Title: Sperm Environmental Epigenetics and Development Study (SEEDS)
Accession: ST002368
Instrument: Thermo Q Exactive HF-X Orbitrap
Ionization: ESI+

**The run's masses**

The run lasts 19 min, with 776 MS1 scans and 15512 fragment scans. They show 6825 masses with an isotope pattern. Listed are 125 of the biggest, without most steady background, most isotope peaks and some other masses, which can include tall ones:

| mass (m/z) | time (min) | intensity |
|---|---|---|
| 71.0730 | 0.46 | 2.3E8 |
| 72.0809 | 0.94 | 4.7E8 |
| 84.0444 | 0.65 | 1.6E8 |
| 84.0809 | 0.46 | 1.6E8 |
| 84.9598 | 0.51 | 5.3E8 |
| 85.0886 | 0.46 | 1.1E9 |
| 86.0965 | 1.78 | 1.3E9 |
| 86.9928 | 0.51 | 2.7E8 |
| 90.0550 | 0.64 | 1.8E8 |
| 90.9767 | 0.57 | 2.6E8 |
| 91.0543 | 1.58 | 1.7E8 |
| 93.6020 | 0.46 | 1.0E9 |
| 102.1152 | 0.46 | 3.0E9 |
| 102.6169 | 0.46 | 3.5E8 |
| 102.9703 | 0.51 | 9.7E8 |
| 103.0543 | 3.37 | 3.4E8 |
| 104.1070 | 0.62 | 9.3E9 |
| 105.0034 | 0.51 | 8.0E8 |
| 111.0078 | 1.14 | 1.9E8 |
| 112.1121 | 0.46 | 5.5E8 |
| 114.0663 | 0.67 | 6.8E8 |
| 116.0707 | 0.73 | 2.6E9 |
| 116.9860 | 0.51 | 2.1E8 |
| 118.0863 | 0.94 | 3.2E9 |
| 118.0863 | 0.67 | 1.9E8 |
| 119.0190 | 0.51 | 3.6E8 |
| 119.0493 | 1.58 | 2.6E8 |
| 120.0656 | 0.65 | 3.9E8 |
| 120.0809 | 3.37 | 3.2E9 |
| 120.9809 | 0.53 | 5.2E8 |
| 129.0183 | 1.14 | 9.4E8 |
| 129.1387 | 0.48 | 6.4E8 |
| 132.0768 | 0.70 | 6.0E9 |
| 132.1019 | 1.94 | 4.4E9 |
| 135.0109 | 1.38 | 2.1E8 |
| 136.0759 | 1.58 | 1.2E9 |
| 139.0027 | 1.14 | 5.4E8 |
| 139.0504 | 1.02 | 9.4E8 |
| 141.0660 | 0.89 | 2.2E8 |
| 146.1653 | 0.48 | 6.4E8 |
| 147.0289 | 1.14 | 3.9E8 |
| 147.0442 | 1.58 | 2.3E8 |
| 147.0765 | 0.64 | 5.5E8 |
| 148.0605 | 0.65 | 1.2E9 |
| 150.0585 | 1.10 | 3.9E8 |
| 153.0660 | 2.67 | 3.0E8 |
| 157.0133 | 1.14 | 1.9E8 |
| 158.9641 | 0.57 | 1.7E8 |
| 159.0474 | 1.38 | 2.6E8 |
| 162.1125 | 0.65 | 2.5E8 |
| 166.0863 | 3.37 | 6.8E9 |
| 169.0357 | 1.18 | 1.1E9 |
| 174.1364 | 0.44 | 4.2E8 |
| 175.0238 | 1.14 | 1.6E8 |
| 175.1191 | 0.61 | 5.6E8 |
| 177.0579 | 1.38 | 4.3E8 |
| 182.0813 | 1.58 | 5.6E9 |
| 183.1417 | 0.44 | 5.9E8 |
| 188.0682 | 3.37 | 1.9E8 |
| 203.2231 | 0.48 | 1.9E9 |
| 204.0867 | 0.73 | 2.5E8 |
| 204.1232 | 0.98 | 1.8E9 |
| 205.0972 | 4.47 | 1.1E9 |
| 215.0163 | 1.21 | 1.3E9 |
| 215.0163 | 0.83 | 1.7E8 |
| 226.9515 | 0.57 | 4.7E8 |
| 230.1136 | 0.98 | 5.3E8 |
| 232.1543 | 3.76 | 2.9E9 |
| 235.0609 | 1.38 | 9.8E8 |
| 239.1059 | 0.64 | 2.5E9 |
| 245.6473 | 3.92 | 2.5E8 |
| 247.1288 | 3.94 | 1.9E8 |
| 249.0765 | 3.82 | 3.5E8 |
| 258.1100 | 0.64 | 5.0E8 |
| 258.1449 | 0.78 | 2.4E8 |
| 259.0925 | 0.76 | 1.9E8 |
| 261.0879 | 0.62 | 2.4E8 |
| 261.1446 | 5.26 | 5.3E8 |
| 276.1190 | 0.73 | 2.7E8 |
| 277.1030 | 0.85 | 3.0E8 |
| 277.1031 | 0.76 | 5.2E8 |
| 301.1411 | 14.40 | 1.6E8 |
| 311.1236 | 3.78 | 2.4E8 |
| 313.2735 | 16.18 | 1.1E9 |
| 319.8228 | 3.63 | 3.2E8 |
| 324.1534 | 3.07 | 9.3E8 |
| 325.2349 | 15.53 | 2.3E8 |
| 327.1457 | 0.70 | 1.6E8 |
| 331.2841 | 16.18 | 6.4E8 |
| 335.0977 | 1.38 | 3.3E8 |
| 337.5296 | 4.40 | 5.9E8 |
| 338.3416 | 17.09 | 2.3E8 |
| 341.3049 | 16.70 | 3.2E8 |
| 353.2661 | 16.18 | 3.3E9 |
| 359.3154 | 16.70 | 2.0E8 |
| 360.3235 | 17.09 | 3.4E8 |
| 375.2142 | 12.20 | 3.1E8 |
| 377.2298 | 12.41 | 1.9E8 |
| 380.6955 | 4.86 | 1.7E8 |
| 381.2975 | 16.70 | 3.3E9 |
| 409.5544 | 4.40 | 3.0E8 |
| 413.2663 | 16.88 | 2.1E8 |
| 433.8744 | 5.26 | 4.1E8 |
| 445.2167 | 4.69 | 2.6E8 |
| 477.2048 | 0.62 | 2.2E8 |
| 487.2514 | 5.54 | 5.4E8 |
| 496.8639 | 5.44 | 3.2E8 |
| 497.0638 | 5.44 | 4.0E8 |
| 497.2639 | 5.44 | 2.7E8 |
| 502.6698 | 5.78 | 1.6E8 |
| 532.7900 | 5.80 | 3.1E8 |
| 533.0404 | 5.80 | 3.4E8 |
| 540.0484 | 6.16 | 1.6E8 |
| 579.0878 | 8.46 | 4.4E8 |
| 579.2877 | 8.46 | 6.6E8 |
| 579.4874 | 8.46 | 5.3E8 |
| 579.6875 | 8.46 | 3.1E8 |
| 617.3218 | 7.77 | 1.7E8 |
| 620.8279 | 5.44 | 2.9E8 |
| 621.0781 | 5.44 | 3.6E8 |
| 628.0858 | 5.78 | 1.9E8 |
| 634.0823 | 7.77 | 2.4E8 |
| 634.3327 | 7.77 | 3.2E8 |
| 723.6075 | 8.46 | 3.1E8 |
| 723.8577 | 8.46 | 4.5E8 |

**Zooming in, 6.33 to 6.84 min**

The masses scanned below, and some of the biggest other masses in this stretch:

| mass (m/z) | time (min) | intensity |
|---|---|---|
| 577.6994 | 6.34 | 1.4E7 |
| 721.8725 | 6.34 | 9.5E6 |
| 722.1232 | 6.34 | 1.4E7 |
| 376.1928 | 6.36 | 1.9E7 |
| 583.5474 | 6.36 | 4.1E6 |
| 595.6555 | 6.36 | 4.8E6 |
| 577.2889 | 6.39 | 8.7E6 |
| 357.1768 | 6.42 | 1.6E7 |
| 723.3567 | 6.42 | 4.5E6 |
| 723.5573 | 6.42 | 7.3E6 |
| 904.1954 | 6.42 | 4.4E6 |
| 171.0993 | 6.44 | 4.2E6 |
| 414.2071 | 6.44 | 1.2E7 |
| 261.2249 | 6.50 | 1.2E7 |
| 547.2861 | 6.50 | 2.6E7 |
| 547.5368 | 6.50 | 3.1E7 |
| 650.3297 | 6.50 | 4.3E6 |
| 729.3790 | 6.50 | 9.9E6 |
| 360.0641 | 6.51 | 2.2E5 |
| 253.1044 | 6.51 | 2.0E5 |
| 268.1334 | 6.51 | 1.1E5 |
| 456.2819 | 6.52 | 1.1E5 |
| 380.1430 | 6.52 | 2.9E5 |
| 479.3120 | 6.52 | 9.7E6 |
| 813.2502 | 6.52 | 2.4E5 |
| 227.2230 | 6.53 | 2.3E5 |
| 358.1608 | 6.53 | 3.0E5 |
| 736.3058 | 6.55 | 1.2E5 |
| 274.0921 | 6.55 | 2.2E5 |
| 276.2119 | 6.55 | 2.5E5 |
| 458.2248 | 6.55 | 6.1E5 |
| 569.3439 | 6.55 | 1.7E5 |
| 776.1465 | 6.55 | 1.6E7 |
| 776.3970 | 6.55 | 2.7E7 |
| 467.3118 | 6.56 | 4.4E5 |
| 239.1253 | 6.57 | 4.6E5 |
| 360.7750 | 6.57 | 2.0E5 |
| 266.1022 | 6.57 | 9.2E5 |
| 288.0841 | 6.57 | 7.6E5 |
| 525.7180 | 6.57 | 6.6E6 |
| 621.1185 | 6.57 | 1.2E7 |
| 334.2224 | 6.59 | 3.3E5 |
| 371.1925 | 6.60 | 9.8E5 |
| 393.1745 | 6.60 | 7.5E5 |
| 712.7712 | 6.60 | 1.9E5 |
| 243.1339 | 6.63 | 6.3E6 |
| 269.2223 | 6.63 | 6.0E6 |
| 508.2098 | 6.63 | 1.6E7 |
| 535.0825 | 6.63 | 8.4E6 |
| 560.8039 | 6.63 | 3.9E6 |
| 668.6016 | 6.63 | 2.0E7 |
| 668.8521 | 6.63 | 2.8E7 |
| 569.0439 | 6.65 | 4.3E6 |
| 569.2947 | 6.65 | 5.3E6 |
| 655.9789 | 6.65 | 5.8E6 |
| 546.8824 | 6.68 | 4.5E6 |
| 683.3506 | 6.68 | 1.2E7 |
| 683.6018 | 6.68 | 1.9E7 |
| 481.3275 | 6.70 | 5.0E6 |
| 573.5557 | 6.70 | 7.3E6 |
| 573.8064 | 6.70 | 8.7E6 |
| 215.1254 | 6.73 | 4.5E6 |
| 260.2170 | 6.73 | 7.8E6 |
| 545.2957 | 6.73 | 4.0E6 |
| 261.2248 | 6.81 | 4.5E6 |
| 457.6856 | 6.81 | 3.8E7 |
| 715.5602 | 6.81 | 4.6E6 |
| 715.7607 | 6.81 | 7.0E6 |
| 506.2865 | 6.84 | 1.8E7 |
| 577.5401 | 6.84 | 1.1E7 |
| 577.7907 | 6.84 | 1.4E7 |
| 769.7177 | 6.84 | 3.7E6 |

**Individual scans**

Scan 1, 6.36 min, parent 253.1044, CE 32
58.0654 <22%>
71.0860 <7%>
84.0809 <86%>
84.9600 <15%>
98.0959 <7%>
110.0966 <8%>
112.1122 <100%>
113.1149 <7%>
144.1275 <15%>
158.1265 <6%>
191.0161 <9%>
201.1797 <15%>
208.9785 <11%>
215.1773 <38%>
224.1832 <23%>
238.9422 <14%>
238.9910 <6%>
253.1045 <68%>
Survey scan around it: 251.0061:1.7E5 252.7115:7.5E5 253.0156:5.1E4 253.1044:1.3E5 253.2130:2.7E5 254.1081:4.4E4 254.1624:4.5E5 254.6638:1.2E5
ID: Likely inorganic or metal-containing ion. A better scan would help confirm this. The spectrum may be mixed.

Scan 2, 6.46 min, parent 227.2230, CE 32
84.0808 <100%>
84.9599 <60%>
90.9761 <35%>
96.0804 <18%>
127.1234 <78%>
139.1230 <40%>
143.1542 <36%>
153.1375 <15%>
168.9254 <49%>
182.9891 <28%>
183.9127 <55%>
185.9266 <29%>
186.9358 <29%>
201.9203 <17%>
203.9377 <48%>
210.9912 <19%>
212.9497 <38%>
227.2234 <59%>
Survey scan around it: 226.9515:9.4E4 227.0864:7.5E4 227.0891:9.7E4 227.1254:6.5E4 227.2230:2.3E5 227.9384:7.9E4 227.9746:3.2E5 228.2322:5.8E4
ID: Ion formula probably C12H27N4+. The spectrum may be mixed.

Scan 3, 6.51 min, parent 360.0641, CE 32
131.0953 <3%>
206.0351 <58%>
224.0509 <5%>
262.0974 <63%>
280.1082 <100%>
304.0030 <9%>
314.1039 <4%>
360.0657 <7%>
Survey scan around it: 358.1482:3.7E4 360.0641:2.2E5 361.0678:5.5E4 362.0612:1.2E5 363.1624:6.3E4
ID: Neutral losses: SO3 to 280.1082. Candidate ion formulas, none certain: C16H14N3O5S+ 0.10.

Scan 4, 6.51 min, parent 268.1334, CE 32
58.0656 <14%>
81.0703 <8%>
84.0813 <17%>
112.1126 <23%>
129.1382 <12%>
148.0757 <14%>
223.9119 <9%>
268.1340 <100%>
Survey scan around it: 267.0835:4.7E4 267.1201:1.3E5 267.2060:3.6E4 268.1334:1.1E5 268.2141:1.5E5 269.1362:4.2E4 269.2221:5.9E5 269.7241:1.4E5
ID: Ion formula probably C17H18NO2+. The spectrum may be mixed.
Peak assignments:
- 58.0656 C3H8N+
- 81.0703 C6H9+
- 84.0813 C5H10N+
- 148.0757 C9H10NO+
- 268.1340 C17H18NO2+ (precursor)

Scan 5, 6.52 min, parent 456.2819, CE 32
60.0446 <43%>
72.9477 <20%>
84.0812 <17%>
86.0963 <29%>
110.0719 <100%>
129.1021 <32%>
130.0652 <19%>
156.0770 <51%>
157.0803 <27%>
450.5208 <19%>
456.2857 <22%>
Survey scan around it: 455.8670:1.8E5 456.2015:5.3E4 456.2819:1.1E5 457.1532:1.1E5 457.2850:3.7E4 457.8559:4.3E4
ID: Low-mass fragments fit 156.0770 C6H10N3O2+, 130.0652 C9H8N+, 129.1021 C6H13N2O+, 110.0719 C5H8N3+, 86.0963 C5H12N+, 84.0812 C5H10N+, 60.0446 C2H6NO+. Candidate ion formulas, none certain: C21H38N5O6+ 0.50. The spectrum may be mixed.

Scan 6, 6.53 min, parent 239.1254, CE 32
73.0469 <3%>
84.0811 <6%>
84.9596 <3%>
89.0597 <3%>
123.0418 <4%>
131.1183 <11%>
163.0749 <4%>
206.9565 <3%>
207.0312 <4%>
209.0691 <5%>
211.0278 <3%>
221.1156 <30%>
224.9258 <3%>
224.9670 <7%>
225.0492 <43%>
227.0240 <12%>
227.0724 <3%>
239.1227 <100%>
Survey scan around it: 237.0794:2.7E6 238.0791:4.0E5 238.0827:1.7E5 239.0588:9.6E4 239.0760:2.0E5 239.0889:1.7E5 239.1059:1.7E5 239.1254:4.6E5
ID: Likely siloxane background ion. A better scan would help confirm this. The spectrum may be mixed.

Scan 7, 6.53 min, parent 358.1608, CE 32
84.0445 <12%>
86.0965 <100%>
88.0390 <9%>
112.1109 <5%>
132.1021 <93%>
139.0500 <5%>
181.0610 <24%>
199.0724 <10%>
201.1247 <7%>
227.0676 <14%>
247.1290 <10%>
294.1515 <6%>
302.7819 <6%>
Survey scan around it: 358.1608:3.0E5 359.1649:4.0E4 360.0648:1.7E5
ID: C15H24N3O7+; most likely C15H23N3O7 as [M+H]+. No structure assigned.
Possible structures for C15H23N3O7 [M+H]+ (probability):
- CCC(C)C(NC(=O)C(CC(=O)O)NC(=O)C1CCC(=O)N1)C(=O)O (in silico): 0.14
- other: 0.86
Peak assignments:
- 84.0445 C4H6NO+
- 86.0965 C5H12N+
- 88.0390 C3H6NO2+
- 132.1021 C6H14NO2+
- 139.0500 C6H7N2O2+
- 181.0610 C8H9N2O3+
- 199.0724 C8H11N2O4+
- 247.1290 C10H19N2O5+

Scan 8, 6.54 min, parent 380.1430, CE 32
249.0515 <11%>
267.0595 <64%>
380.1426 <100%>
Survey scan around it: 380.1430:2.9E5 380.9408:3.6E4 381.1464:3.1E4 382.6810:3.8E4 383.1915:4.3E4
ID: C15H23N3NaO7+; most likely C15H23N3O7 as [M+Na]+. No structure assigned.
Possible structures for C15H23N3O7 [M+Na]+ (probability):
- CCC(C)C(NC(=O)C(CC(=O)O)NC(=O)C1CCC(=O)N1)C(=O)O (in silico): 0.10
- CC(C)CC(NC(=O)C(CC(=O)O)NC(=O)C1CCC(=O)N1)C(=O)O (in silico): 0.08
- other: 0.82
Peak assignments:
- 267.0595 C9H12N2NaO6+
- 380.1426 C15H23N3NaO7+ (precursor)

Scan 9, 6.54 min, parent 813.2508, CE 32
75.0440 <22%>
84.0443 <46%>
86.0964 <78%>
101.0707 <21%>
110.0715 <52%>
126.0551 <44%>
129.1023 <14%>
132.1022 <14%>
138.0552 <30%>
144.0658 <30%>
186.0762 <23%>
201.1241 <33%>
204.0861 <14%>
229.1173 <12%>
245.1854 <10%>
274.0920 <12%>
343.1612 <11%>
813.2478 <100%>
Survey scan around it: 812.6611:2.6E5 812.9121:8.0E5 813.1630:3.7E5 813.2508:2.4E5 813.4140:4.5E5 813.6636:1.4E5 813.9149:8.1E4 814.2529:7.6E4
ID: Low-mass fragments fit 144.0658 C6H10NO3+, 138.0552 C7H8NO2+, 132.1022 C6H14NO2+, 129.1023 C6H13N2O+, 126.0551 C6H8NO2+, 110.0715 C5H8N3+, 101.0707 C4H9N2O+, 86.0964 C5H12N+, 84.0443 C4H6NO+, 75.0440 C3H7O2+. The spectrum may be mixed.

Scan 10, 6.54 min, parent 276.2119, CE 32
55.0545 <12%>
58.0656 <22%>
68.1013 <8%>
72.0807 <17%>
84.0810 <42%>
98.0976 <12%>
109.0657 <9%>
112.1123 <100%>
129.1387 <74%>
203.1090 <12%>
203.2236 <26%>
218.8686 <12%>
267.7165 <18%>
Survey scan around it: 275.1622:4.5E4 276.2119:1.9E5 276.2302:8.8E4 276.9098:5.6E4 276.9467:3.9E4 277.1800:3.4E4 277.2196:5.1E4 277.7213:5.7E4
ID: Low-mass fragments fit 129.1387 C7H17N2+, 112.1123 C7H14N+, 84.0810 C5H10N+, 72.0807 C4H10N+, 58.0656 C3H8N+, 55.0545 C4H7+.

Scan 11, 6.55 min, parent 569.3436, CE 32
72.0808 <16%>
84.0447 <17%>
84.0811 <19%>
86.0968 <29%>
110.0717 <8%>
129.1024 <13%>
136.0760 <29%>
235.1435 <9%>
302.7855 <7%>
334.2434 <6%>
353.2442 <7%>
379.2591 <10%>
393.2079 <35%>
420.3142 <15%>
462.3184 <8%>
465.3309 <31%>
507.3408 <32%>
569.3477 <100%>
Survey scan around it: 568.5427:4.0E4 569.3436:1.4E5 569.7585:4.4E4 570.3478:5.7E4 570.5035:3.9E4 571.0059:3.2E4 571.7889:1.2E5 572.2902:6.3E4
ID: Low-mass fragments fit 136.0760 C8H10NO+, 129.1024 C6H13N2O+, 110.0717 C5H8N3+, 86.0968 C5H12N+, 84.0811 C5H10N+, 84.0447 C4H6NO+, 72.0808 C4H10N+.

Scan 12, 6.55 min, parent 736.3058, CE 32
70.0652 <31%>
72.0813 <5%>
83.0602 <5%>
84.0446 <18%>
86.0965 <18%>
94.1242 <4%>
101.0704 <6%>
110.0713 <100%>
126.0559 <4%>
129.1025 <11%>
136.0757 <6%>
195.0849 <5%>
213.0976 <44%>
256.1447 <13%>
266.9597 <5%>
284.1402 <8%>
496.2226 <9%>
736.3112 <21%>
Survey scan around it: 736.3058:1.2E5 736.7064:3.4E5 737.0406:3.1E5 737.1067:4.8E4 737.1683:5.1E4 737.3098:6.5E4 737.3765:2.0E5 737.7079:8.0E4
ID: Low-mass fragments fit 136.0757 C8H10NO+, 129.1025 C6H13N2O+, 110.0713 C5H8N3+, 86.0965 C5H12N+, 84.0446 C4H6NO+, 83.0602 C4H7N2+, 70.0652 C4H8N+. The spectrum may be mixed.

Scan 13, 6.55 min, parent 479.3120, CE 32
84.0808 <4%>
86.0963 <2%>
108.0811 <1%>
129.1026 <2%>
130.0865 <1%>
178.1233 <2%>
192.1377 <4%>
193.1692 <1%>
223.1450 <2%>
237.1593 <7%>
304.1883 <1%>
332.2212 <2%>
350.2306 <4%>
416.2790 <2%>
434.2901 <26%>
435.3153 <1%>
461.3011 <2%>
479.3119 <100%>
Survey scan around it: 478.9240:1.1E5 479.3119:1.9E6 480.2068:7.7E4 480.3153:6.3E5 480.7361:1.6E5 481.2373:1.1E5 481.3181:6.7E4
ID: Ion formula C26H43N2O6+; adduct and structure open. Class: Carboxylic acids and derivatives.
Peak assignments:
- 84.0808 C5H10N+
- 86.0963 C5H12N+
- 108.0811 C7H10N+
- 129.1026 C6H13N2O+
- 178.1233 C11H16NO+
- 192.1377 C12H18NO+
- 223.1450 C12H19N2O2+
- 237.1593 C13H21N2O2+
- 416.2790 C25H38NO4+
- 434.2901 C25H40NO5+
- 461.3011 C26H41N2O5+
- 479.3119 C26H43N2O6+ (precursor)

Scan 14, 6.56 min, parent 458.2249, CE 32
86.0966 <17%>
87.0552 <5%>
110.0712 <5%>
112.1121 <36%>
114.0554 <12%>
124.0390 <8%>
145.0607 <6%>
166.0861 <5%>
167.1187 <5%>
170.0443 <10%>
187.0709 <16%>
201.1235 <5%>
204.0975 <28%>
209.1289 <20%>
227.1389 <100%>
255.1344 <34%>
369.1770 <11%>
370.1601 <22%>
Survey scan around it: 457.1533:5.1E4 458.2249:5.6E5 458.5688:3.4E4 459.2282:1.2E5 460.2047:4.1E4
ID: C19H32N5O8+; most likely C19H31N5O8 as [M+H]+. No structure assigned.
Peak assignments:
- 86.0966 C5H12N+
- 87.0552 C3H7N2O+
- 110.0712 C5H8N3+
- 112.1121 C7H14N+
- 114.0554 C5H8NO2+
- 124.0390 C6H6NO2+
- 145.0607 C5H9N2O3+
- 166.0861 C9H12NO2+
- 167.1187 C9H15N2O+
- 170.0443 C7H8NO4+
- 187.0709 C7H11N2O4+
- 201.1235 C9H17N2O3+
- 204.0975 C7H14N3O4+
- 209.1289 C11H17N2O2+
- 227.1389 C11H19N2O3+
- 255.1344 C12H19N2O4+
- 369.1770 C16H25N4O6+
- 370.1601 C16H24N3O7+

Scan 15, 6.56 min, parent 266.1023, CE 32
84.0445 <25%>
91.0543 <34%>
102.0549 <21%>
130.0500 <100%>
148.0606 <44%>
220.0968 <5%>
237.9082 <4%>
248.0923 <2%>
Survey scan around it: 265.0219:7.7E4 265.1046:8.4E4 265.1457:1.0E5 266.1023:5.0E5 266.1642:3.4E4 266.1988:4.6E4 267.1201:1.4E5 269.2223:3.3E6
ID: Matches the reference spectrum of N-Phenylacetylglutamic acid. Formula C13H15NO5, ion [M+H]+, structure O=C(O)CCC(NC(=O)Cc1ccccc1)C(=O)O. Belongs to Organic acids and derivatives / Carboxylic acids and derivatives.
Peak assignments:
- 84.0445 C4H6NO+
- 91.0543 C7H7+ benzyl/tropylium
- 102.0549 C4H8NO2+
- 130.0500 C5H8NO3+
- 148.0606 C5H10NO4+ from *NC(CCC(=O)O)C(=O)O
- 220.0968 C12H14NO3+

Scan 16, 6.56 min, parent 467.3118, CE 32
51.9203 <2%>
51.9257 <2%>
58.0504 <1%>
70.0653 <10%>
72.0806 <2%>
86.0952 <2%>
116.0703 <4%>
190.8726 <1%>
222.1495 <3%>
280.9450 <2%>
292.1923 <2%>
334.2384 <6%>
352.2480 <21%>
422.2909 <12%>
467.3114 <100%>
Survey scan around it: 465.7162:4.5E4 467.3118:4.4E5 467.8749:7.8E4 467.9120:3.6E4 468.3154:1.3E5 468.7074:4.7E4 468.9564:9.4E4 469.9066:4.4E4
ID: Neutral losses: CH3NO to 422.2909. Candidate ion formulas, none certain: C25H43N2O6+ 0.84. If right, neutral C25H42N2O6, [M+H]+. Under C25H43N2O6+: peaks explained: 422.2909 C24H40NO5+, 352.2480 C20H34NO4+, 334.2384 C20H32NO3+, 222.1495 C13H20NO2+, 116.0703 C5H10NO2+, 72.0806 C4H10N+, 70.0653 C4H8N+.

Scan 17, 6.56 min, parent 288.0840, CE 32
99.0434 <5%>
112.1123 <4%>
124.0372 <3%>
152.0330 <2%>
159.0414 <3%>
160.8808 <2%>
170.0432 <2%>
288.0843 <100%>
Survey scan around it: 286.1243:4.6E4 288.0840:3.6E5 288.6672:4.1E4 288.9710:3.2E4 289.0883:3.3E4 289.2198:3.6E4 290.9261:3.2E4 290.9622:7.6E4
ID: Elutes with scan 15, and the two masses fit one molecule, C13H15NO5, as [M+H]+ there and [M+Na]+ here. [M+Na]+ of C13H15NO5, probably N-Phenylacetylglutamic acid, O=C(O)CCC(NC(=O)Cc1ccccc1)C(=O)O. Class: Carboxylic acids and derivatives. Another ion of the same compound would help confirm this.
Peak assignments:
- 99.0434 C5H7O2+
- 124.0372 C4H7NNaO2+
- 159.0414 C8H8NaO2+
- 170.0432 C5H9NNaO4+
- 288.0843 C13H15NNaO5+ (precursor)

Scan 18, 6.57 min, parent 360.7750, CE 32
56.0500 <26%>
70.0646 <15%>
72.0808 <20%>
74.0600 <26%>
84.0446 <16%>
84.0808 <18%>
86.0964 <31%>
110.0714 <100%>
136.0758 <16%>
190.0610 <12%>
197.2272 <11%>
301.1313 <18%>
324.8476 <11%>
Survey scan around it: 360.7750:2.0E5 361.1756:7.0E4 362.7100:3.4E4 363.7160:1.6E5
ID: Low-mass fragments fit 136.0758 C8H10NO+, 110.0714 C5H8N3+, 86.0964 C5H12N+, 84.0808 C5H10N+, 84.0446 C4H6NO+, 74.0600 C3H8NO+, 72.0808 C4H10N+, 56.0500 C3H6N+.

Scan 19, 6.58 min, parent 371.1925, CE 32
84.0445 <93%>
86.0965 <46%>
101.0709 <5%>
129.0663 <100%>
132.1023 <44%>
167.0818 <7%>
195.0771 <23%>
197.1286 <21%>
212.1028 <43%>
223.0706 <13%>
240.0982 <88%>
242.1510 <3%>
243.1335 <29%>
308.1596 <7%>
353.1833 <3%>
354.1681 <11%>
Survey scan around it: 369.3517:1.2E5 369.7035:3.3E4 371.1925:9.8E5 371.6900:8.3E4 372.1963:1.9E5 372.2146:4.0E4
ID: C16H27N4O6+; most likely C16H26N4O6 as [M+H]+. No structure assigned.
Possible structures for C16H26N4O6 [M+H]+ (probability):
- CC(C)CC(NC(=O)C(CCC(N)=O)NC(=O)C1CCC(=O)N1)C(=O)O (in silico): 0.09
- CCC(C)C(NC(=O)C(CCC(N)=O)NC(=O)C1CCC(=O)N1)C(=O)O (in silico): 0.03
- other: 0.88
Peak assignments:
- 84.0445 C4H6NO+
- 86.0965 C5H12N+
- 101.0709 C4H9N2O+
- 129.0663 C5H9N2O2+
- 132.1023 C6H14NO2+
- 167.0818 C8H11N2O2+
- 195.0771 C9H11N2O3+
- 197.1286 C10H17N2O2+
- 212.1028 C9H14N3O3+
- 223.0706 C10H11N2O4+
- 240.0982 C10H14N3O4+
- 243.1335 C11H19N2O4+

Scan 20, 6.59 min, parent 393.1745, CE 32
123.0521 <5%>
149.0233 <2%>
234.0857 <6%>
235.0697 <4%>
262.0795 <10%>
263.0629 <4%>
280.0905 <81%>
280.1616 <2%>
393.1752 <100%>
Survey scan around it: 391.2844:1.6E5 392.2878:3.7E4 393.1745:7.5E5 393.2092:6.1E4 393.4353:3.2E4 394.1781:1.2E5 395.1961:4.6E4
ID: Comes out with scan 19, and the two masses fit one molecule, C16H26N4O6, as [M+H]+ there and [M+Na]+ here. So this ion is probably C16H26N4NaO6+.
Possible structures for C16H26N4O6 [M+Na]+ (probability):
- CCC(C)C(NC(=O)C(CCC(N)=O)NC(=O)C1CCC(=O)N1)C(=O)O (in silico): 0.07
- CC(C)CC(NC(=O)C(CCC(N)=O)NC(=O)C1CCC(=O)N1)C(=O)O (in silico): 0.03
- other: 0.90
Peak assignments:
- 234.0857 C9H13N3NaO3+
- 235.0697 C9H12N2NaO4+
- 262.0795 C10H13N3NaO4+
- 280.0905 C10H15N3NaO5+
- 393.1752 C16H26N4NaO6+ (precursor)

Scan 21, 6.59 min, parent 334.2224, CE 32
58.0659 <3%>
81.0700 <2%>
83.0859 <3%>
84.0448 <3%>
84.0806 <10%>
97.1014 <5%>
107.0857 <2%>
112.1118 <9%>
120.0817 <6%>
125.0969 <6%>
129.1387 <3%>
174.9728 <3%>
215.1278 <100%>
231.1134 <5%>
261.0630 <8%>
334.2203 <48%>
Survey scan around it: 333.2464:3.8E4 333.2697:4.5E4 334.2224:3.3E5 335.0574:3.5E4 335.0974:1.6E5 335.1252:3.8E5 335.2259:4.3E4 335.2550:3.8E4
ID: Candidate ion formulas, none certain: C16H32NO6+ 0.83. Under C16H32NO6+: fragments: 215.1278 C11H19O4+, 125.0969 C8H13O+, 120.0817 C8H10N+, 112.1118 C7H14N+, 97.1014 C7H13+, 84.0806 C5H10N+.

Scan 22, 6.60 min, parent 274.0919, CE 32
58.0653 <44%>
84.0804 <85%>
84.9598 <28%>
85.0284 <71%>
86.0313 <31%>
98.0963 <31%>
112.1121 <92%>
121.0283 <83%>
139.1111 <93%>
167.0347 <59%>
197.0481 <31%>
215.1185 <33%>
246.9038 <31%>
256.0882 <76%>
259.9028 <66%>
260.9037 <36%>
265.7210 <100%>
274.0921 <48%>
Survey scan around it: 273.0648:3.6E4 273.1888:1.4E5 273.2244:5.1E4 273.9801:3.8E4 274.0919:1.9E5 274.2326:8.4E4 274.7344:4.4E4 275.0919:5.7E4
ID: C11H16NO7+; most likely C11H19NO9 as [M+H-2H2O]+. No structure assigned. A better scan would help confirm this.
Peak assignments:
- 58.0653 C3H8N+
- 84.0804 C5H10N+
- 85.0284 C4H5O2+
- 98.0963 C6H12N+
- 112.1121 C7H14N+
- 121.0283 C7H5O2+
- 139.1111 C9H15O+
- 167.0347 C8H7O4+
- 274.0921 C11H16NO7+ (precursor)

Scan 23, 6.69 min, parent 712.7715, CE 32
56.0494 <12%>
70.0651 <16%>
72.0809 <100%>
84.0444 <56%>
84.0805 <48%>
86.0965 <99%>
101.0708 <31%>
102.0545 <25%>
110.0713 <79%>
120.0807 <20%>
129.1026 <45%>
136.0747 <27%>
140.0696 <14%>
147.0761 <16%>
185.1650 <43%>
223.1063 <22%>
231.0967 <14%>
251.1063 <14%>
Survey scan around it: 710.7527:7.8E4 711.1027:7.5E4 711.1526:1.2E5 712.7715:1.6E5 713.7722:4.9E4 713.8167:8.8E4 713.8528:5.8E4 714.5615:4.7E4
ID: Low-mass fragments fit 147.0761 C5H11N2O3+, 129.1026 C6H13N2O+, 120.0807 C8H10N+, 110.0713 C5H8N3+, 101.0708 C4H9N2O+, 86.0965 C5H12N+, 84.0805 C5H10N+, 84.0444 C4H6NO+, 72.0809 C4H10N+, 70.0651 C4H8N+, 56.0494 C3H6N+.

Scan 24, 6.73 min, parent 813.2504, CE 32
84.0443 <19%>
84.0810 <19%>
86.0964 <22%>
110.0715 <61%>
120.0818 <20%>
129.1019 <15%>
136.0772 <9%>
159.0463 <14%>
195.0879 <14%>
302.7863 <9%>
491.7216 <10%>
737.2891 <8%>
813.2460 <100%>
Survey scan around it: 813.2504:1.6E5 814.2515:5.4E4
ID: Low-mass fragments fit 129.1019 C6H13N2O+, 110.0715 C5H8N3+, 86.0964 C5H12N+, 84.0810 C5H10N+, 84.0443 C4H6NO+.

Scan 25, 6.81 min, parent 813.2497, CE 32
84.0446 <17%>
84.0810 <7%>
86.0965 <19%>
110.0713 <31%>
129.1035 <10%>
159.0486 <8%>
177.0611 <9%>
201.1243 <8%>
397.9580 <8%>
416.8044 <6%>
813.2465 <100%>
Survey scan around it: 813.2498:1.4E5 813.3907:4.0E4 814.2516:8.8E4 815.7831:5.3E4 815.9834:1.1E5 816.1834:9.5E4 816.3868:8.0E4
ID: Low-mass fragments fit 110.0713 C5H8N3+, 86.0965 C5H12N+, 84.0810 C5H10N+, 84.0446 C4H6NO+.

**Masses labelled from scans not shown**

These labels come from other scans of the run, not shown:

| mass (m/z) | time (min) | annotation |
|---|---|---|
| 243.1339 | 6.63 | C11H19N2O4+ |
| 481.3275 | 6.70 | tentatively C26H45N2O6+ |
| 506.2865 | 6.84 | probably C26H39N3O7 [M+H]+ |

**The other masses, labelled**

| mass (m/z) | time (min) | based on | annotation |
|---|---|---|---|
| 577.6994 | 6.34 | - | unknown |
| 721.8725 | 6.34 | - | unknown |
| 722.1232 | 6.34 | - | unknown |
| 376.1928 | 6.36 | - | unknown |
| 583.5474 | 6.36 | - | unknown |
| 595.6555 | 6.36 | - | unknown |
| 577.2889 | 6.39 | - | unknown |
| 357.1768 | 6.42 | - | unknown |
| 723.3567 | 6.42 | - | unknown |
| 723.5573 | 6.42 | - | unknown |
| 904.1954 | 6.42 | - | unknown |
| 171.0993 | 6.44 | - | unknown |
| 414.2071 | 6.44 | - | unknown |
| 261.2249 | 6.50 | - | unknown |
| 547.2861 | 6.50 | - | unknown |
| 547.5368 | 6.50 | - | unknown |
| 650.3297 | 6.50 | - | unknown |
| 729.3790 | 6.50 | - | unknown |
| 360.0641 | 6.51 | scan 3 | unknown |
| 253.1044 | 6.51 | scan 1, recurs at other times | probably an inorganic or metal-containing ion (perhaps background, or a peak's tail) |
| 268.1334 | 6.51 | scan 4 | tentatively C17H18NO2+ (the spectrum may be mixed) |
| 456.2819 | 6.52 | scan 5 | unknown |
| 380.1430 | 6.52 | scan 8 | probably C15H23N3O7 [M+Na]+ |
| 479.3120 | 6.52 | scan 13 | C26H43N2O6+ |
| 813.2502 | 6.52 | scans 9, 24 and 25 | unknown |
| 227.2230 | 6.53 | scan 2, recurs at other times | tentatively C12H27N4+ (the spectrum may be mixed) (perhaps background, or a peak's tail) |
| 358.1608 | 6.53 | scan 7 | probably C15H23N3O7 [M+H]+ |
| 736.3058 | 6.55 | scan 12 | unknown |
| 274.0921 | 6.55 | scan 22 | probably C11H19NO9 [M+H-2H2O]+ |
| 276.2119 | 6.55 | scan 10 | unknown |
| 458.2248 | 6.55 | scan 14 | probably C19H31N5O8 [M+H]+ |
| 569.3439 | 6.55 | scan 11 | unknown |
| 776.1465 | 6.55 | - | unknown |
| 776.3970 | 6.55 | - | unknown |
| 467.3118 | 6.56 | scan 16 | unknown |
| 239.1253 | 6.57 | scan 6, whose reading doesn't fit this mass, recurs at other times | unknown (perhaps background, or a peak's tail) |
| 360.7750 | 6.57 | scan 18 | unknown |
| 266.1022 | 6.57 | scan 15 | putatively N-Phenylacetylglutamic acid, C13H15NO5 [M+H]+ |
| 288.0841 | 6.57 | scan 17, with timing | probably [M+Na]+ of the molecule that gives 266.1022 (putatively N-Phenylacetylglutamic acid) |
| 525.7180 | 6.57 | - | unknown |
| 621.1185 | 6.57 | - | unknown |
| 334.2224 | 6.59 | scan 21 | unknown |
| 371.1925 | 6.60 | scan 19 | probably C16H26N4O6 [M+H]+ |
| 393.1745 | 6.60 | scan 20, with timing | probably [M+Na]+ of the molecule that gives 371.1925 (C16H26N4O6) |
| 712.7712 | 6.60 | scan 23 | unknown |
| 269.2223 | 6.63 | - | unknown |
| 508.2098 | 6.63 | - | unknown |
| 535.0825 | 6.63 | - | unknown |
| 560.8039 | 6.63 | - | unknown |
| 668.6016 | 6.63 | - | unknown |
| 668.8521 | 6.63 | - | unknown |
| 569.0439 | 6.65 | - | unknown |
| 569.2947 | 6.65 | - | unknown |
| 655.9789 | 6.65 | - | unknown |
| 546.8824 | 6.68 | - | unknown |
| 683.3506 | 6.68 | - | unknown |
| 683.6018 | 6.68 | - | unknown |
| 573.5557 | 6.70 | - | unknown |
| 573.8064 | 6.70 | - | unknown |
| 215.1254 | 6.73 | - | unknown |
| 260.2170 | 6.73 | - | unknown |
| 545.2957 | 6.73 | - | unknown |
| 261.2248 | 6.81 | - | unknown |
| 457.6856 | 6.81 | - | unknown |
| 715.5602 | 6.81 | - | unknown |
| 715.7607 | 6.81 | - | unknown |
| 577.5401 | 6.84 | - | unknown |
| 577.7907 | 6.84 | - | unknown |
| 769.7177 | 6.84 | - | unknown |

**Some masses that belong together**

- At 6.57 min, 2 masses probably come from one molecule, putatively N-Phenylacetylglutamic acid (C13H15NO5): 266.1022 [M+H]+ and 288.0841 [M+Na]+.
- At 6.60 min, 2 masses probably come from one molecule, C16H26N4O6: 371.1925 [M+H]+ and 393.1745 [M+Na]+.